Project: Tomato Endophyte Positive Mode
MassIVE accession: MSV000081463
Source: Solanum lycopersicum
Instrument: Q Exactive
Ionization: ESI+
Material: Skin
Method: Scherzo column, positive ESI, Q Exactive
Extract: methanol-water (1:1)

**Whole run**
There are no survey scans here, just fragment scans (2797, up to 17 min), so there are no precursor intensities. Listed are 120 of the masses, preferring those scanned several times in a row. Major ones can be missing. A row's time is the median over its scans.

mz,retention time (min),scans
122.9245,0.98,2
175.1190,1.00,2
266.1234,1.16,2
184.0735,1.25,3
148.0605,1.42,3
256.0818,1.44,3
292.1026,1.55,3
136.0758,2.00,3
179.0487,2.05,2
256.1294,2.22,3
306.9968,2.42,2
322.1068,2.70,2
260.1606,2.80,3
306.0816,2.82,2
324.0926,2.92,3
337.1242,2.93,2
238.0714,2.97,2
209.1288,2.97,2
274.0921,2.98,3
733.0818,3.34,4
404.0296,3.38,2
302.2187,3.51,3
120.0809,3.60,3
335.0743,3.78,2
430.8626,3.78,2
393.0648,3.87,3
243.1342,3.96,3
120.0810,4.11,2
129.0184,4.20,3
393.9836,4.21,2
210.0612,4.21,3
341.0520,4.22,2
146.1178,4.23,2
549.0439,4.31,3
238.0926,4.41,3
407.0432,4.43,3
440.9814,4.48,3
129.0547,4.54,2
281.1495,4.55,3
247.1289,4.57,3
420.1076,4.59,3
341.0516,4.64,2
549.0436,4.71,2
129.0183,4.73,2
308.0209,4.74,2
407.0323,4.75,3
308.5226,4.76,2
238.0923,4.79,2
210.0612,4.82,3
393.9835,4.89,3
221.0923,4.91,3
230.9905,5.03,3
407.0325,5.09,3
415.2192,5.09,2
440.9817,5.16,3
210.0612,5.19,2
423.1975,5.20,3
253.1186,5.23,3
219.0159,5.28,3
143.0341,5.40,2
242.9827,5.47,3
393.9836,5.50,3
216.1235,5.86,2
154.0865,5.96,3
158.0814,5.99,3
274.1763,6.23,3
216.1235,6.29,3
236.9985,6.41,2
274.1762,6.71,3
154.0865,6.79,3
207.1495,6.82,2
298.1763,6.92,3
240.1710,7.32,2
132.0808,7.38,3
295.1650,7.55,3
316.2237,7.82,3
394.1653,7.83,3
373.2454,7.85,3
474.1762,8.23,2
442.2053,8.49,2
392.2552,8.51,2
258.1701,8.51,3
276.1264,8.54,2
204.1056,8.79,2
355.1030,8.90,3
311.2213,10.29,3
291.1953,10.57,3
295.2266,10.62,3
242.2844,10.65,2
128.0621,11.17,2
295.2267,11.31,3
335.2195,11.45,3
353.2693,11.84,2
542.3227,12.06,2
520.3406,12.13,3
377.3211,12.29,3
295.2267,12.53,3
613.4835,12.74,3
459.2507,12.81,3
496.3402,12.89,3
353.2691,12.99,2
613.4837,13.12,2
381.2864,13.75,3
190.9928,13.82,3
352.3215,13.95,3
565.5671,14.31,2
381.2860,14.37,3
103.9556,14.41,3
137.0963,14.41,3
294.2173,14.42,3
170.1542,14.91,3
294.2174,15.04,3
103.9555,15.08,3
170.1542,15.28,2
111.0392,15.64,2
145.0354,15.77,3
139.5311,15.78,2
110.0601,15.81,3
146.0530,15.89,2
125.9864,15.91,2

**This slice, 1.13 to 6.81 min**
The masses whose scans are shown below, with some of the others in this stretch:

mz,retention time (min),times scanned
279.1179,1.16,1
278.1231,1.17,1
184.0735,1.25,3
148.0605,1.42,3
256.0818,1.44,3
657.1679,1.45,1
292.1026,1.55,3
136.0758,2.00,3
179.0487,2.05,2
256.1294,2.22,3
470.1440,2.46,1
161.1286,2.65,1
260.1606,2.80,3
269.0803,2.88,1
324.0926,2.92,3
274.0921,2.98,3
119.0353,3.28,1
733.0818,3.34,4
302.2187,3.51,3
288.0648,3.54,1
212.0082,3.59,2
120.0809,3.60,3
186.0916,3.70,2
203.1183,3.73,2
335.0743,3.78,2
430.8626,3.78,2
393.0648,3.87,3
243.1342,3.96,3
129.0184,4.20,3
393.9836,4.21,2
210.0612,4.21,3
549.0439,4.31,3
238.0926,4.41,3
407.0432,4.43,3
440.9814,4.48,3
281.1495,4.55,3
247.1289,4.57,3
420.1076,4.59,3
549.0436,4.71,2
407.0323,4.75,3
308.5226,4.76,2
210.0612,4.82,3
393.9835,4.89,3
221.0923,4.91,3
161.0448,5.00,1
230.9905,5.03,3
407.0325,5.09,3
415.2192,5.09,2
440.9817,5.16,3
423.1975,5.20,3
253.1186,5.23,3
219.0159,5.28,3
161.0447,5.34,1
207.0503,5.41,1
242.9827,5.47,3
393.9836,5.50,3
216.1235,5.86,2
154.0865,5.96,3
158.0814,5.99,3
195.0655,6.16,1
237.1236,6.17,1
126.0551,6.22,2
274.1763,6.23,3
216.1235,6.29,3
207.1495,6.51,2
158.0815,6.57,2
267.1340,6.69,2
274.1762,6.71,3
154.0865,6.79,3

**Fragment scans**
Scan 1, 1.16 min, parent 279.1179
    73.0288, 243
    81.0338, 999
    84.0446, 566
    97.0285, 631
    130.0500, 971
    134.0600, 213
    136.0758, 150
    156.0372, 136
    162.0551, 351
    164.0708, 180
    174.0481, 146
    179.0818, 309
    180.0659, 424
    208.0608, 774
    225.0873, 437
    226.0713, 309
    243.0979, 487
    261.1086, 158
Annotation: Mass differences fit H2O to 261.1086, 2 H2O to 243.0979, 3 H2O to 225.0873. By mass alone: 136.0758 C8H10NO+, 130.0500 C5H8NO3+, 97.0285 C5H5O2+, 84.0446 C4H6NO+, 81.0338 C5H5O+, 73.0288 C3H5O2+. Possible markers: 136.0758 (tyrosine immonium), 84.0446 (glutamate or glutamine fragment). No confident formula. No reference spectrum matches.

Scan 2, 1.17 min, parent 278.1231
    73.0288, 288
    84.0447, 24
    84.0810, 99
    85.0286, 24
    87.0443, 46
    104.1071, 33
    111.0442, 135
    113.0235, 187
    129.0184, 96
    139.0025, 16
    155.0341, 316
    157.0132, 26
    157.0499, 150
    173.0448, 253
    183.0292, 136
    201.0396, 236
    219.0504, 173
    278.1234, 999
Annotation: The ion is C11H20NO7+. Confidence 0.91.
Peaks:
  278.1234: precursor
  219.0504: C8H11O7+
  201.0396: C8H9O6+
  183.0292: C8H7O5+
  173.0448: C7H9O5+
  157.0499: C7H9O4+
  129.0184: C5H5O4+
  113.0235: C5H5O3+
  111.0442: C6H7O2+
  104.1071: C5H14NO+
  87.0443: C4H7O2+
  85.0286: C4H5O2+
  84.0810: C5H10N+
  84.0447: C4H6NO+
  73.0288: C3H5O2+

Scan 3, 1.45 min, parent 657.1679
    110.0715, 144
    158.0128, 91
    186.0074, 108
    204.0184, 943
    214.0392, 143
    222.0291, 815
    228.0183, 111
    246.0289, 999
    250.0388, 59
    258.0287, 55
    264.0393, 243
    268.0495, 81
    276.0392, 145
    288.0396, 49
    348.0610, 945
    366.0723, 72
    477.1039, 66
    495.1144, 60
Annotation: By mass alone: 110.0715 C5H8N3+. Candidate ion formulas, none certain: C23H30N8O13P+, score 0.10. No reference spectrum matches.

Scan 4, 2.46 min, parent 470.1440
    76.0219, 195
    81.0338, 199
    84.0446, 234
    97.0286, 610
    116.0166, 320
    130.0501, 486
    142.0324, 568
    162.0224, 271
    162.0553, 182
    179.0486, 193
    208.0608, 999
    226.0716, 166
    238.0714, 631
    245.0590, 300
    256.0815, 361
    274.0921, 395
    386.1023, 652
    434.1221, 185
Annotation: Ion C16H28N3O11S+, likely [M+H]+ of C16H27N3O11S; structure open. Confidence 0.90. Likely class: Carboxylic acids and derivatives.
Structure candidates for C16H27N3O11S [M+H]+, most likely first:
  7% O=C(O)CNC(=O)C(CS)NC(=O)CCC(NCC(=O)C(O)C(O)C(O)CO)C(=O)O (in silico)
  6% O=CC(NC(CCC(=O)NC(CS)C(=O)NCC(=O)O)C(=O)O)C(O)C(O)C(O)CO (in silico)
  87% something else
Peaks:
  434.1221: C16H24N3O9S+
  386.1023: C15H20N3O7S+
  274.0921: C11H16NO7+
  256.0815: C11H14NO6+
  245.0590: C9H13N2O4S+
  238.0714: C11H12NO5+
  226.0716: C10H12NO5+
  208.0608: C10H10NO4+
  162.0553: C9H8NO2+
  162.0224: C5H8NO3S+
  142.0324: C6H8NOS+
  130.0501: C5H8NO3+
  116.0166: C4H6NOS+
  97.0286: C5H5O2+
  84.0446: C4H6NO+
  81.0338: C5H5O+
  76.0219: C2H6NS+

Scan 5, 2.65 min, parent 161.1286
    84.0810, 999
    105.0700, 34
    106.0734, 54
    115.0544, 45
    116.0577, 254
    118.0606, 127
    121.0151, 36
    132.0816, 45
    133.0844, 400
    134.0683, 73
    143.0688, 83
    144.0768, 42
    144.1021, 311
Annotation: The ion is C7H17N2O2+. Confidence 1.00. Likely class: Carboxylic acids and derivatives.
Peaks:
  144.1021: C7H14NO2+
  84.0810: C5H10N+

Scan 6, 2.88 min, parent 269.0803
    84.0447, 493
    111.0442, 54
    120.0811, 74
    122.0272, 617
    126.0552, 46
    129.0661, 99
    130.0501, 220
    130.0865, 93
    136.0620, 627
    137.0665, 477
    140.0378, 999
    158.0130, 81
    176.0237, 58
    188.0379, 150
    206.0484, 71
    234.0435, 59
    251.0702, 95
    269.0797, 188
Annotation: Ion formula probably C8H17N2O6S+. Confidence 0.55. Likely class: Carboxylic acids and derivatives.
Peaks:
  269.0797: precursor
  251.0702: C8H15N2O5S+
  234.0435: C8H12NO5S+
  206.0484: C7H12NO4S+
  188.0379: C7H10NO3S+
  158.0130: C2H8NO5S+
  140.0378: C3H10NO3S+
  130.0865: C6H12NO2+
  130.0501: C5H8NO3+
  129.0661: C5H9N2O2+
  126.0552: C6H8NO2+
  122.0272: C3H8NO2S+
  120.0811: C8H10N+
  111.0442: C6H7O2+
  84.0447: C4H6NO+

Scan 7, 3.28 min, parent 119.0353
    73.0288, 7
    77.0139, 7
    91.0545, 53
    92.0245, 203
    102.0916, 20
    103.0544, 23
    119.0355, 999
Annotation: The ion is C5H3N4+. Another ion of the same compound would help confirm this. Confidence 0.92.
Peaks:
  119.0355: precursor
  92.0245: C4H2N3+

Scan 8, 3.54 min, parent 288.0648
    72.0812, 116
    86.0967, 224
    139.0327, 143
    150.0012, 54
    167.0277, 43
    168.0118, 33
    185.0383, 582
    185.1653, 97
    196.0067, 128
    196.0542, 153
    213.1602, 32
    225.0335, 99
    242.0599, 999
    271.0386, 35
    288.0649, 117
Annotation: Ion C10H14N3O5S+, likely [M+H]+ of C10H13N3O5S; structure open. Confidence 0.95. Likely class: Carboxylic acids and derivatives.
Structure candidates for C10H13N3O5S [M+H]+, most likely first:
  34% NC(CCc1nc(C(=O)NCC(=O)O)cs1)C(=O)O
  66% something else
Peaks:
  288.0649: precursor
  242.0599: C9H12N3O3S+
  225.0335: C9H9N2O3S+
  196.0542: C8H10N3OS+
  196.0067: C8H6NO3S+
  185.0383: C7H9N2O2S+
  167.0277: C7H7N2OS+
  150.0012: C7H4NOS+
  139.0327: C6H7N2S+
  72.0812: C4H10N+

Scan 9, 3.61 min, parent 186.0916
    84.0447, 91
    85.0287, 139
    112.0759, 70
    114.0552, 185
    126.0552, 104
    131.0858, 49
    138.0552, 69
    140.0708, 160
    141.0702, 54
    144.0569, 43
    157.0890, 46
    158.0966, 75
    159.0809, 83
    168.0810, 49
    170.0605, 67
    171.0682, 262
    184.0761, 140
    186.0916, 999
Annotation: Mass differences fit H2O to 168.0810, HCN to 159.0809, CO to 158.0966, CH3NO to 141.0702. By mass alone: 158.0966 C11H12N+, 141.0702 C11H9+, 131.0858 C10H11+. No confident formula. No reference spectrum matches.

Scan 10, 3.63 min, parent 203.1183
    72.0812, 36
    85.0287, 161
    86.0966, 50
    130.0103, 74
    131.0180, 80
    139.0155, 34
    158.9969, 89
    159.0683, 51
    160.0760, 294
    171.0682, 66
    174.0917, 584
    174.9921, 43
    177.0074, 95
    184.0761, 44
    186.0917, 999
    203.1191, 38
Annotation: Ion C12H15N2O+, likely [M+H]+ of C12H14N2O; structure open. Confidence 0.98.
Structure candidates for C12H14N2O [M+H]+, most likely first:
  20% Tetrahydroharmol, CC1NCCc2c1[nH]c1cc(O)ccc21
  19% 1-methyl-2,3,4,9-tetrahydro-1H-pyrido[3,4-b]indol-6-ol, CC1NCCc2c1[nH]c1ccc(O)cc21
  3% 1,2,3,4,5,6-hexahydroazepino[4,5-b]indol-8-ol, Oc1ccc2c3c([nH]c2c1)CCNCC3
  58% something else
Peaks:
  203.1191: precursor
  186.0917: C12H12NO+
  174.0917: C11H12NO+
  160.0760: C10H10NO+

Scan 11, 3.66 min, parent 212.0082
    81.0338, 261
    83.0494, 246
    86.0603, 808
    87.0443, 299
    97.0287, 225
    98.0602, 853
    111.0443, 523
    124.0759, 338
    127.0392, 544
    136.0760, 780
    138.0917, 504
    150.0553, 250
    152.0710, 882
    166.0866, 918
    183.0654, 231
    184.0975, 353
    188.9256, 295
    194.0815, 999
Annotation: No confident formula. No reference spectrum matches.

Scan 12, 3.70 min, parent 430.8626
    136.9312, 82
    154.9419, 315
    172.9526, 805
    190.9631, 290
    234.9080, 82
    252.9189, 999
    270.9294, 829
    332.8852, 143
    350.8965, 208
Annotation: Reads as inorganic or metal-containing ion. Confidence 0.80.

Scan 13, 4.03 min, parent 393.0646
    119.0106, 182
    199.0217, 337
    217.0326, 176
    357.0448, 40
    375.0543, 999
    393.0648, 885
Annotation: The ion is C12H18NaO13+. Confidence 1.00.
Peaks:
  393.0648: precursor
  375.0543: C12H16NaO12+
  217.0326: C6H10NaO7+
  199.0217: C6H8NaO6+
  119.0106: C5H4NaO2+

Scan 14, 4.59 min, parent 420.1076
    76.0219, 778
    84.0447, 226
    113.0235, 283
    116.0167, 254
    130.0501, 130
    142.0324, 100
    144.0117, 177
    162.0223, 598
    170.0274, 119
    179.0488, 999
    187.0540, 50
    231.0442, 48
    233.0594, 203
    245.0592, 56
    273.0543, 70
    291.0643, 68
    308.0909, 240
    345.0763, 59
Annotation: Ion C15H22N3O9S+, likely [M+H]+ of C15H21N3O9S; structure open. Confidence 0.90. Likely class: Carboxylic acids and derivatives.
Peaks:
  345.0763: C13H17N2O7S+
  308.0909: C10H18N3O6S+
  291.0643: C10H15N2O6S+
  273.0543: C10H13N2O5S+
  245.0592: C9H13N2O4S+
  233.0594: C8H13N2O4S+
  231.0442: C8H11N2O4S+
  170.0274: C7H8NO2S+
  162.0223: C5H8NO3S+
  144.0117: C5H6NO2S+
  142.0324: C6H8NOS+
  130.0501: C5H8NO3+
  116.0167: C4H6NOS+
  113.0235: C5H5O3+
  84.0447: C4H6NO+
  76.0219: C2H6NS+

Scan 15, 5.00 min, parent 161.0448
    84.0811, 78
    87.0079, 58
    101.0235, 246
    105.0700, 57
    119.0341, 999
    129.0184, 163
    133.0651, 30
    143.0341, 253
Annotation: The ion is C6H9O5+. Confidence 1.00.
Peaks:
  143.0341: C6H7O4+
  129.0184: C5H5O4+
  119.0341: C4H7O4+
  101.0235: C4H5O3+
  87.0079: C3H3O3+

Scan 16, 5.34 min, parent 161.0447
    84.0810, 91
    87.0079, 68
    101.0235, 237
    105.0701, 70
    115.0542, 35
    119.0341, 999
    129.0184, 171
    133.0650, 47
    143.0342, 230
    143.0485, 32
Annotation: The ion is C6H9O5+. Confidence 1.00.
Peaks:
  143.0342: C6H7O4+
  129.0184: C5H5O4+
  119.0341: C4H7O4+
  101.0235: C4H5O3+
  87.0079: C3H3O3+

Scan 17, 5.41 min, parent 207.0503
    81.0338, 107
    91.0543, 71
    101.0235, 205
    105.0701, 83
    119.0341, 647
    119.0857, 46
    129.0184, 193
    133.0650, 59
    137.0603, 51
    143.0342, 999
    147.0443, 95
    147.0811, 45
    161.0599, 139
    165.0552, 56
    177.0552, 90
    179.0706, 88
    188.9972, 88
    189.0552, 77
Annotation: Ion C7H11O7+, likely [M+H]+ of C7H10O7; structure open. Confidence 0.98. Likely class: Carboxylic acids and derivatives.
Structure candidates for C7H10O7 [M+H]+, most likely first:
  17% Homocitric acid, O=C(O)CCC(O)(CC(=O)O)C(=O)O
  8% 2-hydroxy-2-(2-methoxy-2-oxoethyl)butanedioic acid, COC(=O)CC(O)(CC(=O)O)C(=O)O
  4% 3-Hydroxy-3-(methoxycarbonyl)pentanedioic acid, COC(=O)C(O)(CC(=O)O)CC(=O)O
  4% 3-(carboxymethyl)-3-hydroxypentanedioic acid, O=C(O)CC(O)(CC(=O)O)CC(=O)O
  3% 2-methylcitrate, CC(C(=O)O)C(O)(CC(=O)O)C(=O)O
  64% something else
Peaks:
  143.0342: C6H7O4+
  129.0184: C5H5O4+
  119.0341: C4H7O4+
  101.0235: C4H5O3+
  81.0338: C5H5O+

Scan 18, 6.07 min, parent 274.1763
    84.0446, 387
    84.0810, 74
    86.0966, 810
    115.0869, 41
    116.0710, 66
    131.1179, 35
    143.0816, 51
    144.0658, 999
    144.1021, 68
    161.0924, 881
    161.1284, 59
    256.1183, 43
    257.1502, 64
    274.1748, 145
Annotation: Ion C12H24N3O4+, likely [M+H]+ of C12H23N3O4; structure open. Confidence 0.99. Likely class: Carboxylic acids and derivatives.
Structure candidates for C12H23N3O4 [M+H]+, most likely first:
  13% COC(=O)C(CCC(N)=O)NC(=O)C(N)CC(C)C (in silico)
  5% CCC(C)C(N)C(=O)NC(CCC(N)=O)C(=O)OC (in silico)
  82% something else
Peaks:
  274.1748: precursor
  257.1502: C12H21N2O4+
  161.1284: C7H17N2O2+
  161.0924: C6H13N2O3+
  144.1021: C7H14NO2+
  144.0658: C6H10NO3+
  143.0816: C6H11N2O2+
  116.0710: C5H10NO2+
  115.0869: C5H11N2O+
  86.0966: C5H12N+
  84.0810: C5H10N+
  84.0446: C4H6NO+

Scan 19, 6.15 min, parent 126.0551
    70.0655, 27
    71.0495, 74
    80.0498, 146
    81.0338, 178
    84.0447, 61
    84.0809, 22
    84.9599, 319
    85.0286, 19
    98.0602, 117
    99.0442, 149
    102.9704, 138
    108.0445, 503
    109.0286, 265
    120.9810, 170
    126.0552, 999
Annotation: Ion C6H8NO2+, likely [M+H]+ of C6H7NO2; structure open. Confidence 0.93. Likely class: Phenols.
Structure candidates for C6H7NO2 [M+H]+, most likely first:
  7% 4-aminobenzene-1,3-diol, Nc1ccc(O)cc1O
  7% 4-Aminocatechol, Nc1ccc(O)c(O)c1
  7% 3-aminobenzene-1,2-diol, Nc1cccc(O)c1O
  5% 2-aminobenzene-1,3-diol, Nc1c(O)cccc1O
  4% aminohydroquinone, Nc1cc(O)ccc1O
  70% something else
Peaks:
  126.0552: precursor
  109.0286: C6H5O2+
  108.0445: C6H6NO+
  99.0442: C5H7O2+
  98.0602: C5H8NO+
  84.0447: C4H6NO+
  81.0338: C5H5O+
  80.0498: C5H6N+
  71.0495: C4H7O+
  70.0655: C4H8N+

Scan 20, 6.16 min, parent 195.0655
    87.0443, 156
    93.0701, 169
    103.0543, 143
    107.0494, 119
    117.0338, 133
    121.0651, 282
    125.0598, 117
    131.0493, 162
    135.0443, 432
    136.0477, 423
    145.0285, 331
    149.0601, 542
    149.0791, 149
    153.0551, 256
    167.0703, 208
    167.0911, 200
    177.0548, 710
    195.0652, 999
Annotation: Ion C10H11O4+, likely [M+H]+ of C10H10O4; structure open. Confidence 0.83.
Peaks:
  195.0652: precursor
  177.0548: C10H9O3+
  167.0703: C9H11O3+
  153.0551: C8H9O3+
  149.0601: C9H9O2+
  145.0285: C9H5O2+
  135.0443: C8H7O2+
  131.0493: C9H7O+
  125.0598: C7H9O2+
  121.0651: C8H9O+
  117.0338: C8H5O+
  107.0494: C7H7O+
  103.0543: C8H7+
  93.0701: C7H9+
  87.0443: C4H7O2+

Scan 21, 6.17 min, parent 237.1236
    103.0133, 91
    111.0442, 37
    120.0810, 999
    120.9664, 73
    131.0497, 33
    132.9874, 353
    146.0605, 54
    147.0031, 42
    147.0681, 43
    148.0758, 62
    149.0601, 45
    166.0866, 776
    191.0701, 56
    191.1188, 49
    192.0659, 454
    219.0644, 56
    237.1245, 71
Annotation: Ion C12H17N2O3+, likely [M+H]+ of C12H16N2O3; structure open. Confidence 0.97.
Peaks:
  237.1245: precursor
  192.0659: C10H10NO3+
  191.1188: C11H15N2O+
  191.0701: C11H11O3+
  166.0866: C9H12NO2+
  149.0601: C9H9O2+
  148.0758: C9H10NO+
  146.0605: C9H8NO+
  120.0810: C8H10N+
  103.0133: C2H3N2O3+

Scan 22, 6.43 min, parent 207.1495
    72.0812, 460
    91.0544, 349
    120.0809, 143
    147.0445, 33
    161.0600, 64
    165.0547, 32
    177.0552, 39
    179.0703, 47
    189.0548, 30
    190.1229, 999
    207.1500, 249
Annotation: Ion C12H19N2O+, likely [M+H]+ of C12H18N2O; structure open. Confidence 0.97. Likely class: Benzene and substituted derivatives.
Structure candidates for C12H18N2O [M+H]+, most likely first:
  22% N-(4-aminobutyl)-2-phenylacetamide, NCCCCNC(=O)Cc1ccccc1 (in silico)
  78% something else
Peaks:
  207.1500: precursor
  190.1229: C12H16NO+
  120.0809: C8H10N+
  91.0544: C7H7+
  72.0812: C4H10N+

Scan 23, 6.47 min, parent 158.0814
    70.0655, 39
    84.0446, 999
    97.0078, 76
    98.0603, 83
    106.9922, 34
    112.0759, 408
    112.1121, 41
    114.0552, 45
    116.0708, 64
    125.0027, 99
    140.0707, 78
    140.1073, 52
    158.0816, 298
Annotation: The ion is C7H12NO3+. Confidence 0.99.
Peaks:
  158.0816: precursor
  140.0707: C7H10NO2+
  116.0708: C5H10NO2+
  114.0552: C5H8NO2+
  112.0759: C6H10NO+
  98.0603: C5H8NO+
  84.0446: C4H6NO+

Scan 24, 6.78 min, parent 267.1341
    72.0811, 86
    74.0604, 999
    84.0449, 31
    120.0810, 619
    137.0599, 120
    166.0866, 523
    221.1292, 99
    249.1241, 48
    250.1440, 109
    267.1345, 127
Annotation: Level 2: H-Thr-Phe-OH | C13H18N2O4 | [M+H]+ | CC(O)C(N)C(=O)NC(Cc1ccccc1)C(=O)O.
Peaks:
  267.1345: precursor
  249.1241: C13H17N2O3+
  221.1292: C12H17N2O2+
  166.0866: C9H12NO2+
  137.0599: C8H9O2+
  120.0810: C8H10N+ phenylalanine immonium
  84.0449: C4H6NO+
  74.0604: C3H8NO+
  72.0811: C4H10N+

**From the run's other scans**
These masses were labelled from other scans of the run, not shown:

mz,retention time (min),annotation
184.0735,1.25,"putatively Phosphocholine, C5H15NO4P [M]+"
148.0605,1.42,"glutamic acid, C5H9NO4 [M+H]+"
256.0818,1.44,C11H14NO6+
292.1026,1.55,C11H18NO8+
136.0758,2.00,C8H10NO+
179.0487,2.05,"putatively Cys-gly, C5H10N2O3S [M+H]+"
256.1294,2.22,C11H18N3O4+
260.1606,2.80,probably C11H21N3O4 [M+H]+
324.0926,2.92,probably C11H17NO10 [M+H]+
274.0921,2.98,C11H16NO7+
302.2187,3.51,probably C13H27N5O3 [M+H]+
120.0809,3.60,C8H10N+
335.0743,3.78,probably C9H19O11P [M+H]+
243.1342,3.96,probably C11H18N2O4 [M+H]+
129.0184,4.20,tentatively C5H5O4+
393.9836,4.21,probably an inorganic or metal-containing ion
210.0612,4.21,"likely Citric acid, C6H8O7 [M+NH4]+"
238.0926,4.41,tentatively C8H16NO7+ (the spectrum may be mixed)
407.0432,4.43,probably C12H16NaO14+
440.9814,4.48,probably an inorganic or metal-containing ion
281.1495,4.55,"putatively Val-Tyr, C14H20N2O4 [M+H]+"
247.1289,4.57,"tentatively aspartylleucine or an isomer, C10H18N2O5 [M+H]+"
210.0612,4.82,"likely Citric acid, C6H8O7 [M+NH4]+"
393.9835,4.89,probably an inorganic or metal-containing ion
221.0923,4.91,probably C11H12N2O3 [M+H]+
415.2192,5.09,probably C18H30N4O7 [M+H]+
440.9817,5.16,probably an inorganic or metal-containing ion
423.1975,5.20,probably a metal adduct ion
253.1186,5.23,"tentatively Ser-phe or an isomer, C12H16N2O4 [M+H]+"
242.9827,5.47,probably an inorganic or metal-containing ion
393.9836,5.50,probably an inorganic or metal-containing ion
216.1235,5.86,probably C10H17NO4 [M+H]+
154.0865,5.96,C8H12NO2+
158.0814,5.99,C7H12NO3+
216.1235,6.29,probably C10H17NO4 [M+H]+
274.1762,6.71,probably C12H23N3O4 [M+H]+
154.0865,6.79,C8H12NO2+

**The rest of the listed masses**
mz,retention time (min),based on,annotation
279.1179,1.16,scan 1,unknown
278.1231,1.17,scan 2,C11H20NO7+
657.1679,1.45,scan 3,unknown
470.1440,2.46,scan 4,probably C16H27N3O11S [M+H]+
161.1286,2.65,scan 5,C7H17N2O2+
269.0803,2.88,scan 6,tentatively C8H17N2O6S+
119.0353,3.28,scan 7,probably C5H3N4+
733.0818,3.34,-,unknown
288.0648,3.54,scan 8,probably C10H13N3O5S [M+H]+
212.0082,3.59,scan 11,unknown
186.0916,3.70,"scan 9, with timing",probably [M+H-NH3]+ of the molecule that gives 203.1183 (C12H14N2O)
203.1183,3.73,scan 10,probably C12H14N2O [M+H]+
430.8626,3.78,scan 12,probably an inorganic or metal-containing ion
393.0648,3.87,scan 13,C12H18NaO13+
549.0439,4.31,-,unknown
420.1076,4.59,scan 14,probably C15H21N3O9S [M+H]+
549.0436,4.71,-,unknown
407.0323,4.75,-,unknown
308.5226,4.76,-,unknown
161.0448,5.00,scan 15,C6H9O5+
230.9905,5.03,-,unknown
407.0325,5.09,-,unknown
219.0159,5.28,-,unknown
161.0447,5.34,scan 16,C6H9O5+
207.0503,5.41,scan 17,probably C7H10O7 [M+H]+
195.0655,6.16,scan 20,probably C10H10O4 [M+H]+
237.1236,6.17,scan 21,probably C12H16N2O3 [M+H]+
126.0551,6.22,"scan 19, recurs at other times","probably C6H7NO2 [M+H]+ (perhaps background, or a peak's tail)"
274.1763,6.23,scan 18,probably C12H23N3O4 [M+H]+
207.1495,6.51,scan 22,probably C12H18N2O [M+H]+
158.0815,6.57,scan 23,C7H12NO3+
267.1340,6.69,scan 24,"putatively H-Thr-Phe-OH, C13H18N2O4 [M+H]+"

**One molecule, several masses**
- At 3.73 min, 2 masses probably come from one molecule, C12H14N2O: 203.1183 [M+H]+ and 186.0916 [M+H-NH3]+.